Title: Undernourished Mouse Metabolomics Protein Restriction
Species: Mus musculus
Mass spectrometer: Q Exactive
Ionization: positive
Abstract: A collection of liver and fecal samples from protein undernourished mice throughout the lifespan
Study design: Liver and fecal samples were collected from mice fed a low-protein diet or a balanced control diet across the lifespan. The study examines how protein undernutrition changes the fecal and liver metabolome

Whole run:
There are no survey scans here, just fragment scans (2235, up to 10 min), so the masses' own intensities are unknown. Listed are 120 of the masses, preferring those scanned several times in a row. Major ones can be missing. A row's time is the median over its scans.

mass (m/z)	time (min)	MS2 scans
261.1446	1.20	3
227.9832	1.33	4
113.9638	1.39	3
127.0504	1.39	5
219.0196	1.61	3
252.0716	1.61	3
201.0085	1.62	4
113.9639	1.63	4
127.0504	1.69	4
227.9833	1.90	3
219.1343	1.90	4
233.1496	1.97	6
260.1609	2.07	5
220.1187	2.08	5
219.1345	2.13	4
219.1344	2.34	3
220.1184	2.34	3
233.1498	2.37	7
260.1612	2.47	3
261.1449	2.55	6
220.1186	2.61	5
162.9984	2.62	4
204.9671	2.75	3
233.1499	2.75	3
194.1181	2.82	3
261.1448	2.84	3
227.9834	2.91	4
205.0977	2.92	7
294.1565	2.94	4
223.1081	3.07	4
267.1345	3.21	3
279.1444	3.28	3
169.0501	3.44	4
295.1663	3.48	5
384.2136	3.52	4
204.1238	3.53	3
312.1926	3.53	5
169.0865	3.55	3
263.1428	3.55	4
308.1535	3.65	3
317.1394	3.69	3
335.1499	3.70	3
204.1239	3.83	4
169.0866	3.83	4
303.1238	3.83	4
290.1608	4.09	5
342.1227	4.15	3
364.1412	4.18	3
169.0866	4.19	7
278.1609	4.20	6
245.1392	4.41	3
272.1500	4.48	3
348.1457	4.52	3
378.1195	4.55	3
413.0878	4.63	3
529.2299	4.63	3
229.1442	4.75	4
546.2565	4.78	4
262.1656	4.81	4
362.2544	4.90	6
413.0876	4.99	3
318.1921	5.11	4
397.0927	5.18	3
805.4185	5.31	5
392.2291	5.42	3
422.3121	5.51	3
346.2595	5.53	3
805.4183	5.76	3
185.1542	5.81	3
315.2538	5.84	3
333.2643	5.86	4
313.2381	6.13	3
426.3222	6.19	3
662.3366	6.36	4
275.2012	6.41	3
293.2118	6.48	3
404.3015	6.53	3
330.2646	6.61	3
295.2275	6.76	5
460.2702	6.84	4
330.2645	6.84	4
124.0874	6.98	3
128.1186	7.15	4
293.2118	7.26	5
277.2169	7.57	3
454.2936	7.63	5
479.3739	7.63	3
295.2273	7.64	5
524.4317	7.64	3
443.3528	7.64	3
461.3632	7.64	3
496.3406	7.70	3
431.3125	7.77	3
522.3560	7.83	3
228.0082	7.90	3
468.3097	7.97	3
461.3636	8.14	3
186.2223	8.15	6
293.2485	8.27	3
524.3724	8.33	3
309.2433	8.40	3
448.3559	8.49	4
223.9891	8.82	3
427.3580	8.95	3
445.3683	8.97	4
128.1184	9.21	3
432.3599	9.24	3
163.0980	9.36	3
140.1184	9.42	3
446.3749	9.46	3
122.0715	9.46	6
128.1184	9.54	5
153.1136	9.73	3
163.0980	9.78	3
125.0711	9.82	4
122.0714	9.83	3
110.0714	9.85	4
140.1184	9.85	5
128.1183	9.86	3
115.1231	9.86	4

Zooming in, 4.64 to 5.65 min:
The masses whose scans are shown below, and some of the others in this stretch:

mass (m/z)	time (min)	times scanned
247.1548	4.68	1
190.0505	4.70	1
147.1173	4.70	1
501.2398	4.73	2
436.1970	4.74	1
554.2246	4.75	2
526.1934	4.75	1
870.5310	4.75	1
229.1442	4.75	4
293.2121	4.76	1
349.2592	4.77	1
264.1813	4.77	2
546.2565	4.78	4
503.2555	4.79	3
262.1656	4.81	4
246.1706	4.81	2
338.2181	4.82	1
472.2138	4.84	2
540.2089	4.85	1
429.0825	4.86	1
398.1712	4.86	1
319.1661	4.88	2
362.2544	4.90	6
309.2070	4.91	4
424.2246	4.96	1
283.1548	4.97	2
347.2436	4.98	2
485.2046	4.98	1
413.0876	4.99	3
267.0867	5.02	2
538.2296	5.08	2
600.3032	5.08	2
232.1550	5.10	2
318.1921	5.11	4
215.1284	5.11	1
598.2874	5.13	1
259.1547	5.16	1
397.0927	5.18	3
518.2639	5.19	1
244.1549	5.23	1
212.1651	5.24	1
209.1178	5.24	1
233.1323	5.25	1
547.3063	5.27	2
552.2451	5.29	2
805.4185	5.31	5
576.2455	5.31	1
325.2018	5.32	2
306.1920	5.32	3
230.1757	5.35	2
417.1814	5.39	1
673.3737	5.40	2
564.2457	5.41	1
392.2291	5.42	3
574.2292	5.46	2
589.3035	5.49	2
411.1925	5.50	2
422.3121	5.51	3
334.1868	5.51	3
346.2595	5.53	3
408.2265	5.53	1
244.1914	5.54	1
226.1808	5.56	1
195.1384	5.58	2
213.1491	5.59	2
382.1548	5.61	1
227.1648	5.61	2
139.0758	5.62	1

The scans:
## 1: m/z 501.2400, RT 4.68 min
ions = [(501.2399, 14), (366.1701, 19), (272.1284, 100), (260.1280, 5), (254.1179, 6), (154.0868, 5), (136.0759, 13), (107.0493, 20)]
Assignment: Tentative composition C30H33N2O5+. (p = 0.76).
Peaks: 107.0493 C7H7O+; 136.0759 C8H10NO+; 154.0868 C8H12NO2+; 254.1179 C16H16NO2+; 260.1280 C15H18NO3+; 272.1284 C16H18NO3+; 366.1701 C22H24NO4+; 501.2399 precursor

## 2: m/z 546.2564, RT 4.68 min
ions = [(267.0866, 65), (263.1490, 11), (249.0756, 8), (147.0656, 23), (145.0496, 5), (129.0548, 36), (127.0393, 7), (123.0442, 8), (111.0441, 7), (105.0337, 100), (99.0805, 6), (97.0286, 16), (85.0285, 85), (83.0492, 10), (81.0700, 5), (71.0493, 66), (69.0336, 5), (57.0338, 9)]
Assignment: Likely formula C25H36O12 ([M+NH4]+, ion C25H40NO12+). (p = 0.95).
Peaks: 57.0338 C3H5O+; 69.0336 C4H5O+; 71.0493 C4H7O+; 81.0700 C6H9+; 83.0492 C5H7O+; 85.0285 C4H5O2+; 97.0286 C5H5O2+; 99.0805 C6H11O+; 105.0337 C7H5O+; 111.0441 C6H7O2+; 123.0442 C7H7O2+; 127.0393 C6H7O3+; 129.0548 C6H9O3+; 145.0496 C6H9O4+; 147.0656 C6H11O4+; 249.0756 C13H13O5+; 263.1490 C12H23O6+; 267.0866 C13H15O6+

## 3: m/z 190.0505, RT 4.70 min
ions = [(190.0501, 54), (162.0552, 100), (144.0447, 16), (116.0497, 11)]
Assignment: Likely Kynurenic acid, O=C(O)c1cc(=O)c2ccccc2[nH]1 (C10H7NO3, [M+H]+). (p = 0.79).
Peaks: 116.0497 C8H6N+; 144.0447 C9H6NO+; 162.0552 C9H8NO2+; 190.0501 precursor
Ranked candidates for C10H7NO3 [M+H]+: Kynurenic acid, O=C(O)c1cc(=O)c2ccccc2[nH]1, p=0.79; 8-hydroxy-2-quinolinecarboxylic acid, O=C(O)c1ccc2cccc(O)c2n1, p=0.05; other, p=0.16

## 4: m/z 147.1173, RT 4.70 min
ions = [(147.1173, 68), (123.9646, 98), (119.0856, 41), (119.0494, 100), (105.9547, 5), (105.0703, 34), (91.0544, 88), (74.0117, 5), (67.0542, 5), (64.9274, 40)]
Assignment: Tentative composition C11H15+. Possibly formed in the source.

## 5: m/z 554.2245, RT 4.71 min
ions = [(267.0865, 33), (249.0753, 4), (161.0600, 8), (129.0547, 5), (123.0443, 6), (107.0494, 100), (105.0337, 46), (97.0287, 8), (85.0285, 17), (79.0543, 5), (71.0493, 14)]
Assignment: Likely formula C26H32O12 ([M+NH4]+, ion C26H36NO12+). (p = 1.00).
Peaks: 71.0493 C4H7O+; 79.0543 C6H7+; 85.0285 C4H5O2+; 97.0287 C5H5O2+; 105.0337 C7H5O+; 107.0494 C7H7O+; 123.0443 C7H7O2+; 129.0547 C6H9O3+; 161.0600 C10H9O2+; 249.0753 C13H13O5+; 267.0865 C13H15O6+

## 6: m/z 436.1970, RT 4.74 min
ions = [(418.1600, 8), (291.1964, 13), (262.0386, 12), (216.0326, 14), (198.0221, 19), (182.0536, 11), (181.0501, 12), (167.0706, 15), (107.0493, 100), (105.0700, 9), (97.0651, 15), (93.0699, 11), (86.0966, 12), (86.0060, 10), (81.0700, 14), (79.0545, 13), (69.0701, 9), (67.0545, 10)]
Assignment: Tentative composition C22H30NO8+. (p = 0.86).
Peaks: 67.0545 C5H7+; 69.0701 C5H9+; 79.0545 C6H7+; 81.0700 C6H9+; 93.0699 C7H9+; 97.0651 C6H9O+; 105.0700 C8H9+; 107.0493 C7H7O+; 167.0706 C9H11O3+; 181.0501 C9H9O4+; 291.1964 C18H27O3+

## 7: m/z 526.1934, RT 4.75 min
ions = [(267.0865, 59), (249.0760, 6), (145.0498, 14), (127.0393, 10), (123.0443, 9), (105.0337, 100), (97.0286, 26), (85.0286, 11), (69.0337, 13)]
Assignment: Tentatively O=C(OCC1OC(Oc2ccc(O)cc2)C(OC2OCC(O)(CO)C2O)C(O)C1O)c1ccccc1 or a related isomer (C24H28O12, [M+NH4]+). (p = 0.53).
Peaks: 69.0337 C4H5O+; 85.0286 C4H5O2+; 97.0286 C5H5O2+; 105.0337 C7H5O+; 123.0443 C7H7O2+; 127.0393 C6H7O3+; 145.0498 C6H9O4+; 249.0760 C13H13O5+; 267.0865 C13H15O6+

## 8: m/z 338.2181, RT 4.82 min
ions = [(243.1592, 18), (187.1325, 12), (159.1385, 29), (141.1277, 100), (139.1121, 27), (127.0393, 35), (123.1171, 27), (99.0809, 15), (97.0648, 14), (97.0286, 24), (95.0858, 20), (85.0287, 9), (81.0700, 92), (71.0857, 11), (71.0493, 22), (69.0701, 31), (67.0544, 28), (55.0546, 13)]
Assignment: Likely formula C15H28O7 ([M+NH4]+, ion C15H32NO7+). (p = 0.93).
Peaks: 55.0546 C4H7+; 67.0544 C5H7+; 69.0701 C5H9+; 71.0493 C4H7O+; 71.0857 C5H11+; 81.0700 C6H9+; 85.0287 C4H5O2+; 95.0858 C7H11+; 97.0286 C5H5O2+; 97.0648 C6H9O+; 99.0809 C6H11O+; 123.1171 C9H15+; 127.0393 C6H7O3+; 139.1121 C9H15O+; 141.1277 C9H17O+; 159.1385 C9H19O2+; 187.1325 C10H19O3+; 243.1592 C13H23O4+

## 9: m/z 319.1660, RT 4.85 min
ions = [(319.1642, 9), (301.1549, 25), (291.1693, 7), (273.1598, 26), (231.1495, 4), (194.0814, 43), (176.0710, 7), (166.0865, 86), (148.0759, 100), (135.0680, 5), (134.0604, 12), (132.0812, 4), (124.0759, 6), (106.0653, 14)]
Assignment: Likely formula C17H22N2O4 ([M+H]+, ion C17H23N2O4+). (p = 0.94).
Peaks: 106.0653 C7H8N+; 124.0759 C7H10NO+; 132.0812 C9H10N+; 134.0604 C8H8NO+; 148.0759 C9H10NO+; 166.0865 C9H12NO2+; 176.0710 C10H10NO2+; 194.0814 C10H12NO3+; 231.1495 C14H19N2O+; 273.1598 C16H21N2O2+; 301.1549 C17H21N2O3+; 319.1642 precursor

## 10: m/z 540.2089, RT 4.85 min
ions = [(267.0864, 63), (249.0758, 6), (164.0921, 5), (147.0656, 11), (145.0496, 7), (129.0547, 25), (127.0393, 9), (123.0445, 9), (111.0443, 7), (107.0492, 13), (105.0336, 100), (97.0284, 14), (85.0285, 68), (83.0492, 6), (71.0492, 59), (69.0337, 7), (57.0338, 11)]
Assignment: Likely formula C25H30O12 ([M+NH4]+, ion C25H34NO12+). (p = 1.00).
Peaks: 57.0338 C3H5O+; 69.0337 C4H5O+; 71.0492 C4H7O+; 83.0492 C5H7O+; 85.0285 C4H5O2+; 97.0284 C5H5O2+; 105.0336 C7H5O+; 107.0492 C7H7O+; 111.0443 C6H7O2+; 123.0445 C7H7O2+; 127.0393 C6H7O3+; 129.0547 C6H9O3+; 145.0496 C6H9O4+; 147.0656 C6H11O4+; 164.0921 C6H14NO4+; 249.0758 C13H13O5+; 267.0864 C13H15O6+

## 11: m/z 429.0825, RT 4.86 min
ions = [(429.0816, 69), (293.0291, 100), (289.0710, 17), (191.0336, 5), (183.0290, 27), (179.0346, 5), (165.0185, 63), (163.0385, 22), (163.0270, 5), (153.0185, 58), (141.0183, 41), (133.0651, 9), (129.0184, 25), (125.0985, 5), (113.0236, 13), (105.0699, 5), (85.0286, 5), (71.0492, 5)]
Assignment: Tentative composition C21H17O10+. (p = 0.89).
Peaks: 71.0492 C4H7O+; 85.0286 C4H5O2+; 105.0699 C8H9+; 113.0236 C5H5O3+; 129.0184 C5H5O4+; 133.0651 C9H9O+; 141.0183 C6H5O4+; 153.0185 C7H5O4+; 163.0385 C9H7O3+; 165.0185 C8H5O4+; 179.0346 C9H7O4+; 183.0290 C8H7O5+; 191.0336 C10H7O4+; 289.0710 C15H13O6+; 293.0291 C13H9O8+; 429.0816 precursor

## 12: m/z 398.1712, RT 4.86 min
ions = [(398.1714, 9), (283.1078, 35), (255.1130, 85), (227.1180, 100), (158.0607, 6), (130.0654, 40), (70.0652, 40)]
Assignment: Likely formula C21H23N3O5 ([M+H]+, ion C21H24N3O5+). (p = 0.93).
Peaks: 70.0652 C4H8N+; 130.0654 C9H8N+; 158.0607 C10H8NO+; 227.1180 C14H15N2O+; 255.1130 C15H15N2O2+; 283.1078 C16H15N2O3+; 398.1714 precursor

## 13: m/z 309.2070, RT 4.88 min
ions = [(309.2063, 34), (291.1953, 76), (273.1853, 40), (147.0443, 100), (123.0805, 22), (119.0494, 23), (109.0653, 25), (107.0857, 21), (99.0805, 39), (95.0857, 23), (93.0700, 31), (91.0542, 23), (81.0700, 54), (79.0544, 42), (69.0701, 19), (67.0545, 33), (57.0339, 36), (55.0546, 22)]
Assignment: The ion is C18H29O4+. Possibly formed in the source. (p = 1.00).
Peaks: 55.0546 C4H7+; 57.0339 C3H5O+; 67.0545 C5H7+; 69.0701 C5H9+; 79.0544 C6H7+; 81.0700 C6H9+; 91.0542 C7H7+; 93.0700 C7H9+; 95.0857 C7H11+; 99.0805 C6H11O+; 107.0857 C8H11+; 109.0653 C7H9O+; 119.0494 C8H7O+; 123.0805 C8H11O+; 147.0443 C9H7O2+; 273.1853 C18H25O2+; 291.1953 C18H27O3+; 309.2063 precursor

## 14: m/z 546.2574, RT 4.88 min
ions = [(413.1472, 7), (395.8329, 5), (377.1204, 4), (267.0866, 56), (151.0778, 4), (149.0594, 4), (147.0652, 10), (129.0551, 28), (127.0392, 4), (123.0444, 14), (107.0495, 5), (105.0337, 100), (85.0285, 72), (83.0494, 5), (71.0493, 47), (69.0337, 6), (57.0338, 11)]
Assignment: Likely formula C25H36O12 ([M+NH4]+, ion C25H40NO12+). (p = 0.92).
Peaks: 57.0338 C3H5O+; 69.0337 C4H5O+; 71.0493 C4H7O+; 83.0494 C5H7O+; 85.0285 C4H5O2+; 105.0337 C7H5O+; 107.0495 C7H7O+; 123.0444 C7H7O2+; 127.0392 C6H7O3+; 129.0551 C6H9O3+; 147.0652 C6H11O4+; 149.0594 C9H9O2+; 267.0866 C13H15O6+

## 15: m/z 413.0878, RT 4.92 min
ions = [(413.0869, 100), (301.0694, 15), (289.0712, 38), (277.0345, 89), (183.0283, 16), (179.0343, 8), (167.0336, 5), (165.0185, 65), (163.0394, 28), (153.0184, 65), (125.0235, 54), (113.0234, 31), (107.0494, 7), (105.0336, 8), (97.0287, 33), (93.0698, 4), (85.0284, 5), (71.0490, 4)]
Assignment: The ion is C21H17O9+. (p = 0.99).
Peaks: 71.0490 C4H7O+; 85.0284 C4H5O2+; 93.0698 C7H9+; 97.0287 C5H5O2+; 105.0336 C7H5O+; 107.0494 C7H7O+; 113.0234 C5H5O3+; 125.0235 C6H5O3+; 153.0184 C7H5O4+; 163.0394 C9H7O3+; 165.0185 C8H5O4+; 167.0336 C8H7O4+; 179.0343 C9H7O4+; 183.0283 C8H7O5+; 277.0345 C13H9O7+; 289.0712 C15H13O6+; 413.0869 precursor

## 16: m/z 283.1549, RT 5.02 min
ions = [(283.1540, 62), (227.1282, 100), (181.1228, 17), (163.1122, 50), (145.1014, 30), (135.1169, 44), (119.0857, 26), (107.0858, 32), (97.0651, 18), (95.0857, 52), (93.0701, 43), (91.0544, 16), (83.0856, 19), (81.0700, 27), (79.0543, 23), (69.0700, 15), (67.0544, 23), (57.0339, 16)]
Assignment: The ion is C15H23O5+. (p = 1.00).
Peaks: 57.0339 C3H5O+; 67.0544 C5H7+; 69.0700 C5H9+; 79.0543 C6H7+; 81.0700 C6H9+; 83.0856 C6H11+; 91.0544 C7H7+; 93.0701 C7H9+; 95.0857 C7H11+; 97.0651 C6H9O+; 107.0858 C8H11+; 119.0857 C9H11+; 135.1169 C10H15+; 145.1014 C11H13+; 163.1122 C11H15O+; 181.1228 C11H17O2+; 227.1282 C12H19O4+; 283.1540 precursor

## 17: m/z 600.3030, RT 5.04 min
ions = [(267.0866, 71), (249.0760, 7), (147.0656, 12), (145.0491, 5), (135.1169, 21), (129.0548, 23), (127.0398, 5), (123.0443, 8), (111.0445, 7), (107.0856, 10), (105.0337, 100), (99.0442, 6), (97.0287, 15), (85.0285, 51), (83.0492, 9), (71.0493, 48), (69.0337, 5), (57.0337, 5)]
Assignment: Likely formula C29H42O12 ([M+NH4]+, ion C29H46NO12+). (p = 0.98).
Peaks: 57.0337 C3H5O+; 69.0337 C4H5O+; 71.0493 C4H7O+; 83.0492 C5H7O+; 85.0285 C4H5O2+; 97.0287 C5H5O2+; 99.0442 C5H7O2+; 105.0337 C7H5O+; 107.0856 C8H11+; 111.0445 C6H7O2+; 123.0443 C7H7O2+; 127.0398 C6H7O3+; 129.0548 C6H9O3+; 135.1169 C10H15+; 145.0491 C6H9O4+; 147.0656 C6H11O4+; 249.0760 C13H13O5+; 267.0866 C13H15O6+

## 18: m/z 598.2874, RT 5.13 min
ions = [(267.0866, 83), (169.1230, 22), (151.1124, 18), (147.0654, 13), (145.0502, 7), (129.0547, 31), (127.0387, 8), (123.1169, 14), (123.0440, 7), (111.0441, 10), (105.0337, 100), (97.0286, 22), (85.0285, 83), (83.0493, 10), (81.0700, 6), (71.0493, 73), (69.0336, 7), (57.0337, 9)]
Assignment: Likely formula C29H40O12 ([M+NH4]+, ion C29H44NO12+). (p = 0.79).
Peaks: 57.0337 C3H5O+; 69.0336 C4H5O+; 71.0493 C4H7O+; 81.0700 C6H9+; 83.0493 C5H7O+; 85.0285 C4H5O2+; 97.0286 C5H5O2+; 105.0337 C7H5O+; 111.0441 C6H7O2+; 123.0440 C7H7O2+; 123.1169 C9H15+; 127.0387 C6H7O3+; 129.0547 C6H9O3+; 145.0502 C6H9O4+; 147.0654 C6H11O4+; 151.1124 C10H15O+; 169.1230 C10H17O2+; 267.0866 C13H15O6+
Ranked candidates for C29H40O12 [M+NH4]+: CC1OC(OC2CC(O)C34C(=O)OC5CC6(C)C(C7=CC(=O)OC7)CCC6(O)C(CCC3(O)C2)C54)C(O)C(O)C1O, p=0.40; other, p=0.60

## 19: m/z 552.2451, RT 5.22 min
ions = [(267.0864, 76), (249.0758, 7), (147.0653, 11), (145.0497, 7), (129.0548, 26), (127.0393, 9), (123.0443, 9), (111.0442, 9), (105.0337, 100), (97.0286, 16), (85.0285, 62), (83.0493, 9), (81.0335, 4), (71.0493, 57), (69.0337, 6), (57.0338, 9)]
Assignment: Likely formula C27H34O11 ([M+NH4]+, ion C27H38NO11+). (p = 0.99).
Peaks: 57.0338 C3H5O+; 69.0337 C4H5O+; 71.0493 C4H7O+; 81.0335 C5H5O+; 83.0493 C5H7O+; 85.0285 C4H5O2+; 97.0286 C5H5O2+; 105.0337 C7H5O+; 111.0442 C6H7O2+; 123.0443 C7H7O2+; 127.0393 C6H7O3+; 129.0548 C6H9O3+; 145.0497 C6H9O4+; 147.0653 C6H11O4+; 249.0758 C13H13O5+; 267.0864 C13H15O6+

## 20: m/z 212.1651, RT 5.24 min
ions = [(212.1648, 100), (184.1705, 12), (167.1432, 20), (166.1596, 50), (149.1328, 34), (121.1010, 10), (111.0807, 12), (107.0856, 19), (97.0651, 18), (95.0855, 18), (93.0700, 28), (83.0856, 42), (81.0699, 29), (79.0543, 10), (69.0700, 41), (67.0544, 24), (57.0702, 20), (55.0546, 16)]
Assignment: The ion is C12H22NO2+. (p = 1.00).
Peaks: 55.0546 C4H7+; 57.0702 C4H9+; 67.0544 C5H7+; 69.0700 C5H9+; 79.0543 C6H7+; 81.0699 C6H9+; 83.0856 C6H11+; 93.0700 C7H9+; 95.0855 C7H11+; 97.0651 C6H9O+; 107.0856 C8H11+; 111.0807 C7H11O+; 121.1010 C9H13+; 149.1328 C11H17+; 166.1596 C11H20N+; 167.1432 C11H19O+; 184.1705 C11H22NO+; 212.1648 precursor

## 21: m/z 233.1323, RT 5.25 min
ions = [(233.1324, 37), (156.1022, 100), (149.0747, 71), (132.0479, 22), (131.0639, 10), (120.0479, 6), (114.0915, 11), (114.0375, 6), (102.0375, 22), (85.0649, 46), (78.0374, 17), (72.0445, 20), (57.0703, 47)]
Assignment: Likely formula C10H20N2O2S ([M+H]+, ion C10H21N2O2S+). (p = 0.99).
Peaks: 57.0703 C4H9+; 72.0445 C3H6NO+; 78.0374 C2H8NS+; 85.0649 C5H9O+; 102.0375 C4H8NS+; 114.0375 C5H8NS+; 114.0915 C6H12NO+; 120.0479 C4H10NOS+; 131.0639 C5H11N2S+; 132.0479 C5H10NOS+; 149.0747 C5H13N2OS+; 156.1022 C8H14NO2+; 233.1324 precursor
Ranked candidates for C10H20N2O2S [M+H]+: CCC(C)C(=O)NCCC(=O)NCCS (in silico), p=0.15; other, p=0.85

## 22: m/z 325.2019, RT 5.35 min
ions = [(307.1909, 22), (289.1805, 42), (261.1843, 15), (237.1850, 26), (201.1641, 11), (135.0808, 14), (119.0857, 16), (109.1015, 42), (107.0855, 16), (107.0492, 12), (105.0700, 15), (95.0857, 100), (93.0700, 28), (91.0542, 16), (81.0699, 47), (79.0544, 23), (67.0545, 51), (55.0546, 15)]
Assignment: Likely formula C18H28O5 ([M+H]+, ion C18H29O5+). (p = 0.79).
Peaks: 55.0546 C4H7+; 67.0545 C5H7+; 79.0544 C6H7+; 81.0699 C6H9+; 91.0542 C7H7+; 93.0700 C7H9+; 95.0857 C7H11+; 105.0700 C8H9+; 107.0492 C7H7O+; 107.0855 C8H11+; 109.1015 C8H13+; 119.0857 C9H11+; 135.0808 C9H11O+; 201.1641 C15H21+; 237.1850 C15H25O2+; 261.1843 C17H25O2+; 289.1805 C18H25O3+; 307.1909 C18H27O4+
Ranked candidates for C18H28O5 [M+H]+: Hymeglusin, CC(=CC(=O)O)C=C(C)CC(C)CCCCC1OC(=O)C1CO, p=0.45; CC1=CC2COC(=O)CC(O)C(O2)C(=O)C(C)CC(C)CCC1, p=0.10; other, p=0.45

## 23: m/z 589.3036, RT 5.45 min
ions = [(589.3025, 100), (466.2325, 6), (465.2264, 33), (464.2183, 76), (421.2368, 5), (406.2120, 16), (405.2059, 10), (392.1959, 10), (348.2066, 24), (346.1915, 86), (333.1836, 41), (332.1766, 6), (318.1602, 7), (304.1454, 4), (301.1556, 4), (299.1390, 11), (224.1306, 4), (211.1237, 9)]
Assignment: Likely formula C33H40N4O6 ([M+H]+, ion C33H41N4O6+). (p = 0.85). Likely class: Tetrapyrroles and derivatives.
Peaks: 211.1237 C14H15N2+; 299.1390 C17H19N2O3+; 301.1556 C17H21N2O3+; 304.1454 C19H18N3O+; 318.1602 C20H20N3O+; 332.1766 C21H22N3O+; 333.1836 C21H23N3O+•; 346.1915 C22H24N3O+; 348.2066 C22H26N3O+; 392.1959 C23H26N3O3+; 405.2059 C26H29O4+; 406.2120 C24H28N3O3+; 464.2183 C26H30N3O5+; 589.3025 precursor
Ranked candidates for C33H40N4O6 [M+H]+: CC=C1C(=CC2=NC(=Cc3[nH]c(CC4NC(=O)C(CC)=C4C)c(C)c3CCC(=O)O)C(CCC(=O)O)=C2C)NC(=O)C1C (in silico), p=0.10; other, p=0.90

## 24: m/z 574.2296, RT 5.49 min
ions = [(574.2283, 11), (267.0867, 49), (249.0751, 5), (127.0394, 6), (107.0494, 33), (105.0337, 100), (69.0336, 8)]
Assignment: Likely formula C29H32O11 ([M+NH4]+, ion C29H36NO11+). (p = 0.88).
Peaks: 69.0336 C4H5O+; 105.0337 C7H5O+; 107.0494 C7H7O+; 127.0394 C6H7O3+; 249.0751 C13H13O5+; 267.0867 C13H15O6+; 574.2283 precursor

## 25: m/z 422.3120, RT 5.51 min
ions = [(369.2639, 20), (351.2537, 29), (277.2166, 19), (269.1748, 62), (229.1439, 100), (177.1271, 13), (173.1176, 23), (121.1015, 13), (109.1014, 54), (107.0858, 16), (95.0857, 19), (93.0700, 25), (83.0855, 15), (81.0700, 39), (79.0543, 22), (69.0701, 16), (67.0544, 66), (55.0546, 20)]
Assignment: Likely the lipid MG 18:1;O3 (C21H40O7, [M+NH4]+). (p = 0.72).
Peaks: 55.0546 C4H7+; 67.0544 C5H7+; 69.0701 C5H9+; 79.0543 C6H7+; 81.0700 C6H9+; 83.0855 C6H11+; 93.0700 C7H9+; 95.0857 C7H11+; 107.0858 C8H11+; 109.1014 C8H13+; 121.1015 C9H13+; 173.1176 C9H17O3+; 177.1271 C12H17O+; 229.1439 C12H21O4+; 277.2166 C18H29O2+; 351.2537 C21H35O4+; 369.2639 C21H37O5+

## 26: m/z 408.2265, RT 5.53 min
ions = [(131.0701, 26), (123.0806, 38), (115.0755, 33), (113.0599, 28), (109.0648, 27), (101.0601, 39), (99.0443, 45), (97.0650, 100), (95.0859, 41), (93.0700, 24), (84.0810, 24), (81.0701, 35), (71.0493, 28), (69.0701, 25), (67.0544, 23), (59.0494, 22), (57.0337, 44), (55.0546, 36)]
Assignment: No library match. Formula: undetermined. Fragments with one fitting formula: 123.0806 C8H11O+, 115.0755 C6H11O2+, 113.0599 C6H9O2+, 109.0648 C7H9O+, 101.0601 C5H9O2+, 99.0443 C5H7O2+, 97.0650 C6H9O+, 95.0859 C7H11+, 93.0700 C7H9+, 84.0810 C5H10N+, 81.0701 C6H9+, 71.0493 C4H7O+, 69.0701 C5H9+, 67.0544 C5H7+, 59.0494 C3H7O+, 57.0337 C3H5O+, 55.0546 C4H7+. Commonly read as 84.0810 (lysine or pipecolate immonium), though other structures fit.

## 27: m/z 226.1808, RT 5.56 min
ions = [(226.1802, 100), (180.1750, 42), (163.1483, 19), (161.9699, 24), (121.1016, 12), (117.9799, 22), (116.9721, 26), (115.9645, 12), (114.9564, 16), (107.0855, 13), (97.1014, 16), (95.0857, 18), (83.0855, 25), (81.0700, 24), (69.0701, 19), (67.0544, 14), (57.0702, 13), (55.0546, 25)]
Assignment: Tentative composition C13H24NO2+. (p = 0.81).
Peaks: 55.0546 C4H7+; 57.0702 C4H9+; 67.0544 C5H7+; 69.0701 C5H9+; 81.0700 C6H9+; 83.0855 C6H11+; 95.0857 C7H11+; 97.1014 C7H13+; 107.0855 C8H11+; 121.1016 C9H13+; 163.1483 C12H19+; 180.1750 C12H22N+; 226.1802 precursor
Ranked candidates for C13H25NO3 [M+H-H2O]+: 13-amino-13-oxotridecanoic acid, NC(=O)CCCCCCCCCCCC(=O)O (in silico), p=0.11; other, p=0.89

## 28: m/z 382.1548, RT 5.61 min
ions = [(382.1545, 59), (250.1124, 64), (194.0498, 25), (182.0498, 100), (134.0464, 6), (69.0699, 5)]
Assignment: Likely CSc1nc(NCC=C(C)C)c2ncn(C3OC(CO)C(O)C3O)c2n1 (C16H23N5O4S, [M+H]+). (p = 0.78).
Peaks: 69.0699 C5H9+; 134.0464 C5H4N5+; 182.0498 C6H8N5S+; 194.0498 C7H8N5S+; 250.1124 C11H16N5S+; 382.1545 precursor
Ranked candidates for C16H23N5O4S [M+H]+: CSc1nc(NCC=C(C)C)c2ncn(C3OC(CO)C(O)C3O)c2n1, p=0.78; other, p=0.22

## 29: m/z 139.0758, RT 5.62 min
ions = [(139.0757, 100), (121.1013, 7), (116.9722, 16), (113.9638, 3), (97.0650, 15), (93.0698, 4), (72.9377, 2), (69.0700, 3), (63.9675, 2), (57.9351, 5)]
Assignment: The ion is C8H11O2+. This scan alone may not settle the call.

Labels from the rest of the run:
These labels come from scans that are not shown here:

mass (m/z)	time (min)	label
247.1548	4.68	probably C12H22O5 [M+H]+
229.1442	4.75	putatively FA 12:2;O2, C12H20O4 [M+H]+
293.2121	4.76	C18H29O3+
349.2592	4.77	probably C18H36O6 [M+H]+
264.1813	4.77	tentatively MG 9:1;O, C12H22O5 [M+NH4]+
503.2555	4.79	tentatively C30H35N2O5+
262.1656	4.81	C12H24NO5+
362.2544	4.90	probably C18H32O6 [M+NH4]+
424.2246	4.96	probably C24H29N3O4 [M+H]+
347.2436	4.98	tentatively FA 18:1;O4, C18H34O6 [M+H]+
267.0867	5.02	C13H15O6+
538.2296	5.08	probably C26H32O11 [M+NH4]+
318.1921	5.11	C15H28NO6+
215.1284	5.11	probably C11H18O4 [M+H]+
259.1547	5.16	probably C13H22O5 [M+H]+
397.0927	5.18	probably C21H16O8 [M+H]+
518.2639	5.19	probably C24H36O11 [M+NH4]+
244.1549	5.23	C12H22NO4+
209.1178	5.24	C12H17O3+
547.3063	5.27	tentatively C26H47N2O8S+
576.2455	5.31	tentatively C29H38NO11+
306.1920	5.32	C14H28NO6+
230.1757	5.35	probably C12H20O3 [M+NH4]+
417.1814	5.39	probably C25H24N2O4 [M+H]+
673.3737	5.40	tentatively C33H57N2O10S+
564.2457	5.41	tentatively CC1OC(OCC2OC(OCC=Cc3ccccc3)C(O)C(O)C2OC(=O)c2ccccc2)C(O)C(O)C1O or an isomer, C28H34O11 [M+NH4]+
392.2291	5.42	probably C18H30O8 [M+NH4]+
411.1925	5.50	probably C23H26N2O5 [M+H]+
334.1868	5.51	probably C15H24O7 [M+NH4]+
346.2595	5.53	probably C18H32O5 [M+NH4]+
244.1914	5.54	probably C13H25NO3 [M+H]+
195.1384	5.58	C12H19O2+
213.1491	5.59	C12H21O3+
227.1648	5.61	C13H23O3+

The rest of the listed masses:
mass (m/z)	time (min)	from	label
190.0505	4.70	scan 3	likely Kynurenic acid, C10H7NO3 [M+H]+
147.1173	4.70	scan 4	tentatively C11H15+
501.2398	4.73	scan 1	tentatively C30H33N2O5+
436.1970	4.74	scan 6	tentatively C22H30NO8+
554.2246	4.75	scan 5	probably C26H32O12 [M+NH4]+
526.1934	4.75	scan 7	tentatively O=C(OCC1OC(Oc2ccc(O)cc2)C(OC2OCC(O)(CO)C2O)C(O)C1O)c1ccccc1 or an isomer, C24H28O12 [M+NH4]+
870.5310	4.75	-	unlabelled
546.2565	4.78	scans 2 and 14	probably C25H36O12 [M+NH4]+
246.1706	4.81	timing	probably [M+NH4]+ of the molecule that gives 229.1442 (putatively FA 12:2;O2)
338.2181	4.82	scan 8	probably C15H28O7 [M+NH4]+
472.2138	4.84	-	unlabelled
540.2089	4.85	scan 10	probably C25H30O12 [M+NH4]+
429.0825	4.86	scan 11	tentatively C21H17O10+
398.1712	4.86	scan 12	probably C21H23N3O5 [M+H]+
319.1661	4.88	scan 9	probably C17H22N2O4 [M+H]+
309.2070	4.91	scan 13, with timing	probably [M+H-2H2O]+ of the molecule that gives 362.2544 (C18H32O6)
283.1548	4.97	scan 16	C15H23O5+
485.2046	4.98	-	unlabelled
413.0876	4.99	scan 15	C21H17O9+
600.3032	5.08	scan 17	probably C29H42O12 [M+NH4]+
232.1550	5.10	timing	probably [M+NH4]+ of the molecule that gives 215.1284 (C11H18O4)
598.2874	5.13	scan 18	probably C29H40O12 [M+NH4]+
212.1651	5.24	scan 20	C12H22NO2+
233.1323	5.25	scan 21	probably C10H20N2O2S [M+H]+
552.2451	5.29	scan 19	probably C27H34O11 [M+NH4]+
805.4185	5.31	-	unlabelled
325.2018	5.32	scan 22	probably C18H28O5 [M+H]+
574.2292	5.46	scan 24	probably C29H32O11 [M+NH4]+
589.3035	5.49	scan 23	probably C33H40N4O6 [M+H]+
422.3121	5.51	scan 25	likely MG 18:1;O3, C21H40O7 [M+NH4]+
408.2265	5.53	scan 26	unlabelled
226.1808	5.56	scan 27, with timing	probably [M+H-H2O]+ of the molecule that gives 244.1914 (C13H25NO3)
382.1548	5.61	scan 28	likely CSc1nc(NCC=C(C)C)c2ncn(C3OC(CO)C(O)C3O)c2n1, C16H23N5O4S [M+H]+
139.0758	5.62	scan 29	probably C8H11O2+

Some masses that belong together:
- At 4.75 min, 2 masses probably come from one molecule, putatively FA 12:2;O2 (C12H20O4): 229.1442 [M+H]+ and 246.1706 [M+NH4]+.
- At 4.90 min, 2 masses probably come from one molecule, C18H32O6: 362.2544 [M+NH4]+ and 309.2070 [M+H-2H2O]+.
- At 5.11 min, 2 masses probably come from one molecule, C11H18O4: 215.1284 [M+H]+ and 232.1550 [M+NH4]+.
- At 5.54 min, 2 masses probably come from one molecule, C13H25NO3: 244.1914 [M+H]+ and 226.1808 [M+H-H2O]+.